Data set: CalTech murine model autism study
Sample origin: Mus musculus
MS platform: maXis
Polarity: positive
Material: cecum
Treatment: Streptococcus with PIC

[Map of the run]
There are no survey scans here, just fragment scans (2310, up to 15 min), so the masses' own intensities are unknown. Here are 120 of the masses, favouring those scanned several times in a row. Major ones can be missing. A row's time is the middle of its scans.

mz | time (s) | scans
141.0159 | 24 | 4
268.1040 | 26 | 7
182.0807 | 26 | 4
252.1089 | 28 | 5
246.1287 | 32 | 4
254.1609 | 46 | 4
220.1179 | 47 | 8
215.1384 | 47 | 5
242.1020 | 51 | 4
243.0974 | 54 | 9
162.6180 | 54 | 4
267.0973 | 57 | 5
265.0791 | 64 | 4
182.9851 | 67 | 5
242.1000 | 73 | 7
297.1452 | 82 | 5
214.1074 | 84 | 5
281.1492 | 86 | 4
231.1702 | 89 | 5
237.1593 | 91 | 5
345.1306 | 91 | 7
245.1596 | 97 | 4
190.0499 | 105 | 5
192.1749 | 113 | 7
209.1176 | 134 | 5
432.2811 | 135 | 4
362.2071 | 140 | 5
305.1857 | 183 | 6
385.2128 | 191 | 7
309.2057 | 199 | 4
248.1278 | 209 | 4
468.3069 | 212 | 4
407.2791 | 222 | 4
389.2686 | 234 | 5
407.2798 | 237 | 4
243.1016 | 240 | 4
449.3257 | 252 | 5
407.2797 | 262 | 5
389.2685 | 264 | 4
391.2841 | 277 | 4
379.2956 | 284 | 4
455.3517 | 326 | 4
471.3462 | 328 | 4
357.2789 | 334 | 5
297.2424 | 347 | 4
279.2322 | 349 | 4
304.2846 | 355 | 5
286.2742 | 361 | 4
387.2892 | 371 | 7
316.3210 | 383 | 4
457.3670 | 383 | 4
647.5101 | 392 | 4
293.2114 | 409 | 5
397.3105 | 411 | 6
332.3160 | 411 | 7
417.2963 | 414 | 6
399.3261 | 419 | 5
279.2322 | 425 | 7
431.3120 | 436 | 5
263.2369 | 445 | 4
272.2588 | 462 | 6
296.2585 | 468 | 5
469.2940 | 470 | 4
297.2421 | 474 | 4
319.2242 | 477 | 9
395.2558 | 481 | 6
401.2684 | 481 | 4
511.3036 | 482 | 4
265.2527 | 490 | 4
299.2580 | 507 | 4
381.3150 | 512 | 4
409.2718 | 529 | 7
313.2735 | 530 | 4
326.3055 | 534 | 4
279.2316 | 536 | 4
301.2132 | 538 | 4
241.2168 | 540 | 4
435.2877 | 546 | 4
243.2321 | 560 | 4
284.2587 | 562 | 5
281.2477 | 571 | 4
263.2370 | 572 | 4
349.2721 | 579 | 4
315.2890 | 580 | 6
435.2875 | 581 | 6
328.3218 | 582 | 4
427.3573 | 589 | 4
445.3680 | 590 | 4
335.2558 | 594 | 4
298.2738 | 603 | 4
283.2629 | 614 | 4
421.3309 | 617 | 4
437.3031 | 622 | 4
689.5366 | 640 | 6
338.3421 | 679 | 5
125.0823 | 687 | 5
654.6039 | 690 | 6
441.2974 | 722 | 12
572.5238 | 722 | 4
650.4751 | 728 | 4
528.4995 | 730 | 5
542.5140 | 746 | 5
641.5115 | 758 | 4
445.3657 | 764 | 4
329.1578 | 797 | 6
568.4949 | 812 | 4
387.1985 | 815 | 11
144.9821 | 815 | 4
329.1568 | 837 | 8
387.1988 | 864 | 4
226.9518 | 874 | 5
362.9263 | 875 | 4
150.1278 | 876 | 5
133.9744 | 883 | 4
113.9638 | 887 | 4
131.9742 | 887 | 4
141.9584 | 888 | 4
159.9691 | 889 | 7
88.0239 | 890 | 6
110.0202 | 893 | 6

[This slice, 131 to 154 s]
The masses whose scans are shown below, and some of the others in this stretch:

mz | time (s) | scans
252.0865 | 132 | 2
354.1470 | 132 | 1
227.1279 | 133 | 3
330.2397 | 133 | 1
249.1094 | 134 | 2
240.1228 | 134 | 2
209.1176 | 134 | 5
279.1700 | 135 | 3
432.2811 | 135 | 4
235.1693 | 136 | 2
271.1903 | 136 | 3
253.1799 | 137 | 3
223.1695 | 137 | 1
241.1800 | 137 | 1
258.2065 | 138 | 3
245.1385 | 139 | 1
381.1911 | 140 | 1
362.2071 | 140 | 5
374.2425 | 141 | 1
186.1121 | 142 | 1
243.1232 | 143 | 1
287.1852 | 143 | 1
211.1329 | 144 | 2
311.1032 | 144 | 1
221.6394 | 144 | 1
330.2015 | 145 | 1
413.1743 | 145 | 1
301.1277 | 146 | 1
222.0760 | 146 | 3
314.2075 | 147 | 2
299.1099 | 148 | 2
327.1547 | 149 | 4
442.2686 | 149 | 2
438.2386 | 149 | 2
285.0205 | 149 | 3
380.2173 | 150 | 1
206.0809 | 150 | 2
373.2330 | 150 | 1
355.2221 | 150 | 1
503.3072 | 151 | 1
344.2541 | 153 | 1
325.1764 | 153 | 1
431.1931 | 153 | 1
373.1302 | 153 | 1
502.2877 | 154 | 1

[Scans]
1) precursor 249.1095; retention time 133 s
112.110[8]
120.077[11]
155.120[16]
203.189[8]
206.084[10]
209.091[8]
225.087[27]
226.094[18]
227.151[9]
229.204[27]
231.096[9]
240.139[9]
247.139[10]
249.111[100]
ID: The ion is C12H18NaO4+. Another ion of the same compound would help confirm this.

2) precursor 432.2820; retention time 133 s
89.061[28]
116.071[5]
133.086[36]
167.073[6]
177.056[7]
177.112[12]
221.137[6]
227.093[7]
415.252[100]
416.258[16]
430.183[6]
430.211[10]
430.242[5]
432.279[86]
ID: Likely Nonaethylene glycol, OCCOCCOCCOCCOCCOCCOCCOCCOCCO (C18H38O10, [M+NH4]+). Class: Organooxygen compounds.
Possible structures for C18H38O10 [M+NH4]+ (probability): Nonaethylene glycol, OCCOCCOCCOCCOCCOCCOCCOCCOCCO 0.81; not listed 0.19
Fragment ions: m/z 432.279 precursor; m/z 415.252 C18H39O10+ loss of NH3; m/z 227.093 C11H15O5+; m/z 221.137 C10H21O5+; m/z 177.112 C8H17O4+; m/z 177.056 C10H9O3+; m/z 133.086 C6H13O3+; m/z 89.061 C4H9O2+

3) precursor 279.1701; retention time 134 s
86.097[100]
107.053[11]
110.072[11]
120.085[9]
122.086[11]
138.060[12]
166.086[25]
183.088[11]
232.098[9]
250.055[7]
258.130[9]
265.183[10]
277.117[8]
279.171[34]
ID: Ion C15H23N2O3+, likely [M+H]+ of C15H22N2O3; structure open.
Fragment ions: m/z 279.171 precursor; m/z 166.086 C9H12NO2+; m/z 86.097 C5H12N+

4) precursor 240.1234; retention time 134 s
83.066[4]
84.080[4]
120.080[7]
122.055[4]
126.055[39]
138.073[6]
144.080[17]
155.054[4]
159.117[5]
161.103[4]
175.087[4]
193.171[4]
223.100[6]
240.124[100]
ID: Ion C12H18NO4+, likely [M+H]+ of C12H17NO4; structure open.
Fragment ions: m/z 240.124 precursor; m/z 144.080 C10H10N+; m/z 126.055 C6H8NO2+; m/z 120.080 C8H10N+; m/z 84.080 C5H10N+

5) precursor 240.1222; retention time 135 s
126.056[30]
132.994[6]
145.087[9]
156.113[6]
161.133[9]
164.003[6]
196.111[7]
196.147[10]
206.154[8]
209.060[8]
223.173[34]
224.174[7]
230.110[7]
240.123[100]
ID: Ion formula probably C12H18NO4+. A better scan would help confirm this.

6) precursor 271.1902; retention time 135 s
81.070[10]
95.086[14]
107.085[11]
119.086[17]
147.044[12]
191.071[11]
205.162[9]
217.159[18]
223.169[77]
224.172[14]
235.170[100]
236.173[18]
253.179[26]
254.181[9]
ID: Ion C15H27O4+, likely [M+H]+ of C15H26O4; structure open.
Fragment ions: m/z 253.179 C15H25O3+ loss of H2O; m/z 235.170 C15H23O2+ loss of 2 H2O; m/z 223.169 C14H23O2+ loss of CH4O2; m/z 217.159 C15H21O+ loss of 3 H2O; m/z 119.086 C9H11+; m/z 107.085 C8H11+; m/z 95.086 C7H11+; m/z 81.070 C6H9+

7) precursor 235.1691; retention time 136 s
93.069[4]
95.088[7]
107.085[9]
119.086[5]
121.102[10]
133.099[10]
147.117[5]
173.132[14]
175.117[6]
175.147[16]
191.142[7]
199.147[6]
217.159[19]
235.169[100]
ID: Comes out with scan 6, and the two masses fit one molecule, C15H26O4, as [M+H]+ there and [M+H-2H2O]+ here. So this ion is probably C15H23O2+.
Fragment ions: m/z 235.169 precursor; m/z 217.159 C15H21O+ loss of H2O; m/z 199.147 C15H19+ loss of 2 H2O; m/z 191.142 C13H19O+ loss of C2H4O; m/z 175.147 C13H19+ loss of C2H4O2; m/z 173.132 C13H17+ loss of C2H6O2; m/z 147.117 C11H15+ loss of C4H8O2; m/z 121.102 C9H13+; m/z 119.086 C9H11+; m/z 107.085 C8H11+; m/z 93.069 C7H9+

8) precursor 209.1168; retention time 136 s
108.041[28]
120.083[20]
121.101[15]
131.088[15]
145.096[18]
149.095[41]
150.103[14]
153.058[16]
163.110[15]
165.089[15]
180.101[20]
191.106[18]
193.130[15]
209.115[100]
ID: Mass differences fit H2O to 191.106, C2H4O2 to 149.095. By mass alone: 121.101 C9H13+.

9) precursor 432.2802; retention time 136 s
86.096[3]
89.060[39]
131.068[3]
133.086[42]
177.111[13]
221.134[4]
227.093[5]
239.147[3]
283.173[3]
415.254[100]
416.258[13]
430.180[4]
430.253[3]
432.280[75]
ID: Likely Nonaethylene glycol, OCCOCCOCCOCCOCCOCCOCCOCCOCCO (C18H38O10, [M+NH4]+). Class: Organooxygen compounds.
Possible structures for C18H38O10 [M+NH4]+ (probability): Nonaethylene glycol, OCCOCCOCCOCCOCCOCCOCCOCCOCCO 0.85; not listed 0.15
Fragment ions: m/z 432.280 precursor; m/z 415.254 C18H39O10+ loss of NH3; m/z 227.093 C11H15O5+; m/z 177.111 C8H17O4+; m/z 133.086 C6H13O3+; m/z 89.060 C4H9O2+

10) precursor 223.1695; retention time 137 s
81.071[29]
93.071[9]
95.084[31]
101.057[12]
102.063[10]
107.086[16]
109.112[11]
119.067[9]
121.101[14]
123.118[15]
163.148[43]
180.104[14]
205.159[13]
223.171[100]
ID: Mass differences fit H2O to 205.159, C2H4O2 to 163.148. By mass alone: 163.148 C12H19+, 121.101 C9H13+, 107.086 C8H11+, 93.071 C7H9+, 81.071 C6H9+.

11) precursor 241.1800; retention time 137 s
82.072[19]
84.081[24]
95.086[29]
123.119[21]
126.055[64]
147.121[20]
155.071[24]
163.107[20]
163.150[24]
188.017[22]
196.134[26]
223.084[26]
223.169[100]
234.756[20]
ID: Mass differences fit H2O to 223.169. By mass alone: 95.086 C7H11+.

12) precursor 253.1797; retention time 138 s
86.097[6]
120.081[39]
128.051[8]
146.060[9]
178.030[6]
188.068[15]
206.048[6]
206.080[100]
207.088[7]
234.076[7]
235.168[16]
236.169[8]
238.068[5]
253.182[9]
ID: Mass differences fit H2O to 235.168. By mass alone: 86.097 C5H12N+.

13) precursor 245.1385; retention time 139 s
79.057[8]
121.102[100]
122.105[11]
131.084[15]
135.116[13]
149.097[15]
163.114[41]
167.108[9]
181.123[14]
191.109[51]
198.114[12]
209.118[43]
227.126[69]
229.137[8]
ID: The ion is C12H21O5+. Another ion of the same compound would help confirm this.

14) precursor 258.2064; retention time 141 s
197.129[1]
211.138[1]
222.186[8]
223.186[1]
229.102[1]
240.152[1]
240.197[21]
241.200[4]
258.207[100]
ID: Ion C14H28NO3+, likely [M+H]+ of C14H27NO3; structure open.
Possible structures for C14H27NO3 [M+H]+ (probability): CC1NC(CCCCCCCC(=O)O)CCC1O 0.21; not listed 0.79
Fragment ions: m/z 258.207 precursor; m/z 240.197 C14H26NO2+ loss of H2O; m/z 222.186 C14H24NO+ loss of 2 H2O

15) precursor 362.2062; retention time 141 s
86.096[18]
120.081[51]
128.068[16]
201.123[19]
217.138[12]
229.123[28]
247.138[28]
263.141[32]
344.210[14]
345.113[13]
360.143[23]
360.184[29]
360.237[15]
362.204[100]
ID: Ion formula probably C19H28N3O4+. A better scan would help confirm this.

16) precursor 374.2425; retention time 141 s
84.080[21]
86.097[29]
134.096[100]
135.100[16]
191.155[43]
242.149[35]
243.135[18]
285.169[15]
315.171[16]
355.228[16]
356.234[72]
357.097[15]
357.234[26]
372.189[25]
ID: Mass differences fit H2O to 356.234, C3H9N to 315.171. Formula candidates: C21H32N3O3+, score 0.76. Top candidate: [M+H]+ of C21H31N3O3. Assuming C21H32N3O3+: fragments: 356.234 C21H30N3O2+, 315.171 C18H23N2O3+, 242.149 C11H20N3O3+, 191.155 C12H19N2+, 134.096 C9H12N+, 86.097 C5H12N+, 84.080 C5H10N+.

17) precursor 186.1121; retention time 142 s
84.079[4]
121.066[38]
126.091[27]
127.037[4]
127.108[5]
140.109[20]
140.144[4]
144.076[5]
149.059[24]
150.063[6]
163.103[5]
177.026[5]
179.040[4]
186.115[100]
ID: Mass differences fit C2H4O2 to 126.091.

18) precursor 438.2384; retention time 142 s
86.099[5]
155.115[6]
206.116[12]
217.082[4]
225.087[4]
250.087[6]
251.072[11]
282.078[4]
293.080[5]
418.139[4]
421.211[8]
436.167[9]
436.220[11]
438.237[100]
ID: The ion is C25H32N3O4+. A better scan would help confirm this.
Fragment ions: m/z 438.237 precursor; m/z 421.211 C25H29N2O4+ loss of NH3; m/z 293.080 C18H13O4+; m/z 282.078 C16H12NO4+; m/z 251.072 C16H11O3+; m/z 250.087 C16H12NO2+; m/z 225.087 C10H13N2O4+

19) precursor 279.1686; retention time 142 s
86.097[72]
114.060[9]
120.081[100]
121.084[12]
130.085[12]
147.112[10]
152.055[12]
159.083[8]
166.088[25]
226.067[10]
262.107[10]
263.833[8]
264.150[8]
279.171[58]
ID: Tentatively H-Leu-Phe-OH, CC(C)CC(N)C(=O)NC(Cc1ccccc1)C(=O)O or a related isomer (C15H22N2O3, [M+H]+). Class: Carboxylic acids and derivatives.
Possible structures for C15H22N2O3 [M+H]+ (probability): H-Leu-Phe-OH, CC(C)CC(N)C(=O)NC(Cc1ccccc1)C(=O)O 0.31; H-Ile-Phe, CCC(C)C(N)C(=O)NC(Cc1ccccc1)C(=O)O 0.06; not listed 0.63
Fragment ions: m/z 279.171 precursor; m/z 147.112 C6H15N2O2+; m/z 130.085 C6H12NO2+; m/z 120.081 C8H10N+; m/z 86.097 C5H12N+

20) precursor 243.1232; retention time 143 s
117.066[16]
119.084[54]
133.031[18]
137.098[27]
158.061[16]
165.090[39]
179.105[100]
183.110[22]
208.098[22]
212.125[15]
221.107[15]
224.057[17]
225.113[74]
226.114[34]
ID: Ion formula probably C12H19O5+. Much of the strong signal is not assigned to this ion.

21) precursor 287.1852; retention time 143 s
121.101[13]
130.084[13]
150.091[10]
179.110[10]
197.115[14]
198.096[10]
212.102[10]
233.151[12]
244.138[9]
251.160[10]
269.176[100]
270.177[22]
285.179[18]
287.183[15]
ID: Ion formula probably C15H27O5+. Another ion of the same compound would help confirm this.

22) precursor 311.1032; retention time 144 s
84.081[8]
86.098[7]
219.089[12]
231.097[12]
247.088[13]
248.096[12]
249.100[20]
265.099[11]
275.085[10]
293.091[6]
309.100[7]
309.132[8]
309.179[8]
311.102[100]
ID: Ion formula probably C17H15N2O4+.

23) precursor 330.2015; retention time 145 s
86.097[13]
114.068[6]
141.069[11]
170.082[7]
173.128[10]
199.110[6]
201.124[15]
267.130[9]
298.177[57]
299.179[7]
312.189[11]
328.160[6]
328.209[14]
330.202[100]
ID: Mass differences fit CH4O to 298.177. Formula candidates: C15H28N3O5+, score 0.77. Top candidate: [M+H]+ of C15H27N3O5. Assuming C15H28N3O5+: fragment formulas: 312.189 C15H26N3O4+, 298.177 C14H24N3O4+, 201.124 C9H17N2O3+, 173.128 C8H17N2O2+, 170.082 C8H12NO3+, 141.069 C11H9+, 86.097 C5H12N+.

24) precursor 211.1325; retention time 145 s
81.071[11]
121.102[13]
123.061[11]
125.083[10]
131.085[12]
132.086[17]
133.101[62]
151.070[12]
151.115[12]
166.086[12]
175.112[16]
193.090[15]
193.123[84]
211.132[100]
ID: The ion is C12H19O3+.
Fragment ions: m/z 211.132 precursor; m/z 193.123 C12H17O2+ loss of H2O; m/z 175.112 C12H15O+ loss of 2 H2O; m/z 133.101 C10H13+ loss of C2H6O3; m/z 131.085 C10H11+; m/z 121.102 C9H13+ loss of C3H6O3; m/z 81.071 C6H9+

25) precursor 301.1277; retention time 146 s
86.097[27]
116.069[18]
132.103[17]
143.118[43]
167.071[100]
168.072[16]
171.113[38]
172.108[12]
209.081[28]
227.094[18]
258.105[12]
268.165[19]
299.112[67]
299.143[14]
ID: By mass alone: 132.103 C6H14NO2+, 86.097 C5H12N+. Commonly read as 86.097 (leucine or isoleucine immonium), though other structures fit.

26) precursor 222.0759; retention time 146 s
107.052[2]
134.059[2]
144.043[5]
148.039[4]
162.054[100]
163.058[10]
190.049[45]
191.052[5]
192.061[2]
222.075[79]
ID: Ion C11H12NO4+, likely [M+H]+ of C11H11NO4; structure open.
Possible structures for C11H11NO4 [M+H]+ (probability): Methyl 5-hydroxyoxindole-3-acetate, COC(=O)CC1C(=O)Nc2ccc(O)cc21 0.12; not listed 0.88
Fragment ions: m/z 222.075 precursor; m/z 190.049 C10H8NO3+ loss of CH4O; m/z 162.054 C9H8NO2+ loss of C2H4O2; m/z 144.043 C9H6NO+ loss of C2H6O3

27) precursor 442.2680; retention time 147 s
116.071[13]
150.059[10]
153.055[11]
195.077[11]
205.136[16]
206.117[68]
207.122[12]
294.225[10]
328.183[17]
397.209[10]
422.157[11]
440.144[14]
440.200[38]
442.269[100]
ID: Ion formula probably C25H36N3O4+. A better scan would help confirm this.

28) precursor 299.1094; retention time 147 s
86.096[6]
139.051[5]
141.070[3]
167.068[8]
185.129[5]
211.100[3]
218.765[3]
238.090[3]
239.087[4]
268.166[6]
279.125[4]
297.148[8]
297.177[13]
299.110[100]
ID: Mass differences fit C5H8O4 to 167.068. By mass alone: 141.070 C11H9+, 86.096 C5H12N+. Commonly read as 86.096 (leucine or isoleucine immonium), though other structures fit.

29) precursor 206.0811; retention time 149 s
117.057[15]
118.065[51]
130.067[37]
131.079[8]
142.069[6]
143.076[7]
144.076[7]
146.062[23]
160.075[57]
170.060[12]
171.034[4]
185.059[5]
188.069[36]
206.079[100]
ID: Mass differences fit 2 H2O to 170.060, CH2O2 to 160.075.

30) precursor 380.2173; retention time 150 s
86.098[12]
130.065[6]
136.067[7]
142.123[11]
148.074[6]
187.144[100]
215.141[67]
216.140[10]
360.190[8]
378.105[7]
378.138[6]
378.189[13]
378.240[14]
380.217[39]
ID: Ion formula probably C19H30N3O5+.
Possible structures for C19H29N3O5 [M+H]+ (probability): Thr-Ile-Phe, CCC(C)C(NC(=O)C(N)C(C)O)C(=O)NC(Cc1ccccc1)C(=O)O 0.20; Thr-Leu-Phe, CC(C)CC(NC(=O)C(N)C(C)O)C(=O)NC(Cc1ccccc1)C(=O)O 0.07; not listed 0.73
Fragment ions: m/z 380.217 precursor; m/z 216.140 C14H18NO+; m/z 215.141 C10H19N2O3+; m/z 187.144 C9H19N2O2+; m/z 142.123 C8H16NO+; m/z 130.065 C9H8N+

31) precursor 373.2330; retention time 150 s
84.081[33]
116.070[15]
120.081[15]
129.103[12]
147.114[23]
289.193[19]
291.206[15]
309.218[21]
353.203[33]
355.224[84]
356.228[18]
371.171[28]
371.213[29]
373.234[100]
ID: Mass differences fit H2O to 355.224, CH2O2 + H2O to 309.218. By mass alone: 120.081 C8H10N+, 116.070 C5H10NO2+, 84.081 C5H10N+. Commonly read as 120.081 (phenylalanine immonium), 84.081 (lysine or pipecolate immonium), though other structures fit.

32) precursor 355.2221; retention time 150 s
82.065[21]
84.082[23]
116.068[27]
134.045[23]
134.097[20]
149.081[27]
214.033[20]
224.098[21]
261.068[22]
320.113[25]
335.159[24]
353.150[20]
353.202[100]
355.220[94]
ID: By mass alone: 134.097 C9H12N+, 82.065 C5H8N+.

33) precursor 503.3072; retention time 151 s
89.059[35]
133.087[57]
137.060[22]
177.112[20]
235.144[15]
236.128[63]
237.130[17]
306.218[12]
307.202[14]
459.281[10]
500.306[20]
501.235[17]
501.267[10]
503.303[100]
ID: Ion formula probably C22H47O12+.

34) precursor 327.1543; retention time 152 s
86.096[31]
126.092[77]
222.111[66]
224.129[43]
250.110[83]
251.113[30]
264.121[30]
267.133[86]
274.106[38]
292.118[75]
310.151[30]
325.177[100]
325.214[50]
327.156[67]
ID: The ion is C15H23N2O6+. A better scan would help confirm this.
Fragment ions: m/z 327.156 precursor; m/z 292.118 C15H18NO5+ loss of H2O + NH3; m/z 274.106 C15H16NO4+ loss of 2 H2O + NH3; m/z 267.133 C13H19N2O4+ loss of C2H4O2; m/z 264.121 C14H18NO4+ loss of CH5NO2; m/z 224.129 C12H18NO3+; m/z 222.111 C12H16NO3+; m/z 126.092 C7H12NO+; m/z 86.096 C5H12N+

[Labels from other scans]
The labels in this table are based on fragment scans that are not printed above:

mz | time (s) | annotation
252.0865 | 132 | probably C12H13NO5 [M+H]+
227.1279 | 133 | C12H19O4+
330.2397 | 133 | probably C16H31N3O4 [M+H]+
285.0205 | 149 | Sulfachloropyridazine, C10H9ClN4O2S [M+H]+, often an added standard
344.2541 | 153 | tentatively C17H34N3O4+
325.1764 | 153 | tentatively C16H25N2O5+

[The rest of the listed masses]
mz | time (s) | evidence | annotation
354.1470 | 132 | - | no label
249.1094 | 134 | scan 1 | probably C12H18NaO4+
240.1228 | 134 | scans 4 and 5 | probably C12H17NO4 [M+H]+
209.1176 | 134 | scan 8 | no label
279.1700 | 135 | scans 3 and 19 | tentatively H-Leu-Phe-OH or an isomer, C15H22N2O3 [M+H]+
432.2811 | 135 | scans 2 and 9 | likely Nonaethylene glycol, C18H38O10 [M+NH4]+, usually a lab contaminant
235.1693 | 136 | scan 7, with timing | probably [M+H-2H2O]+ of the molecule that gives 271.1903 (C15H26O4)
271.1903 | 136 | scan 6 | probably C15H26O4 [M+H]+
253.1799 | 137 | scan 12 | no label
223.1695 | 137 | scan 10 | no label
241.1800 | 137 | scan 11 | no label
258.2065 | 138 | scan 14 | probably C14H27NO3 [M+H]+
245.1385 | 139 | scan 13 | probably C12H21O5+
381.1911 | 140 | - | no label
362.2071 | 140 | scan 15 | tentatively C19H28N3O4+
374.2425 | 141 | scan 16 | no label
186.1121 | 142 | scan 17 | no label
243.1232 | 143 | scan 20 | tentatively C12H19O5+ (the spectrum may be mixed)
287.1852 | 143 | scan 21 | tentatively C15H27O5+
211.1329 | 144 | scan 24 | C12H19O3+
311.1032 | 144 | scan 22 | tentatively C17H15N2O4+
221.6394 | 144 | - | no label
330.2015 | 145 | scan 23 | no label
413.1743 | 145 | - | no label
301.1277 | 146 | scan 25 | no label
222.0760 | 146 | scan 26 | probably C11H11NO4 [M+H]+
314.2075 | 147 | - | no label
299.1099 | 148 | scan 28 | no label
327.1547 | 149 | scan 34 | probably C15H23N2O6+
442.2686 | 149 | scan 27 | tentatively C25H36N3O4+
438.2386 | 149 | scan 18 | probably C25H32N3O4+
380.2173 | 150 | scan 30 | tentatively C19H30N3O5+
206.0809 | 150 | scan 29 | no label
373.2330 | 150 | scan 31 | no label
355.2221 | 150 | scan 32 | no label
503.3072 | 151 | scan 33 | tentatively C22H47O12+
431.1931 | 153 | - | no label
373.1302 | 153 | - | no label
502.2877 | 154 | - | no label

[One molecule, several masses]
- At 136 s, 2 masses probably come from one molecule, C15H26O4: 271.1903 [M+H]+ and 235.1693 [M+H-2H2O]+.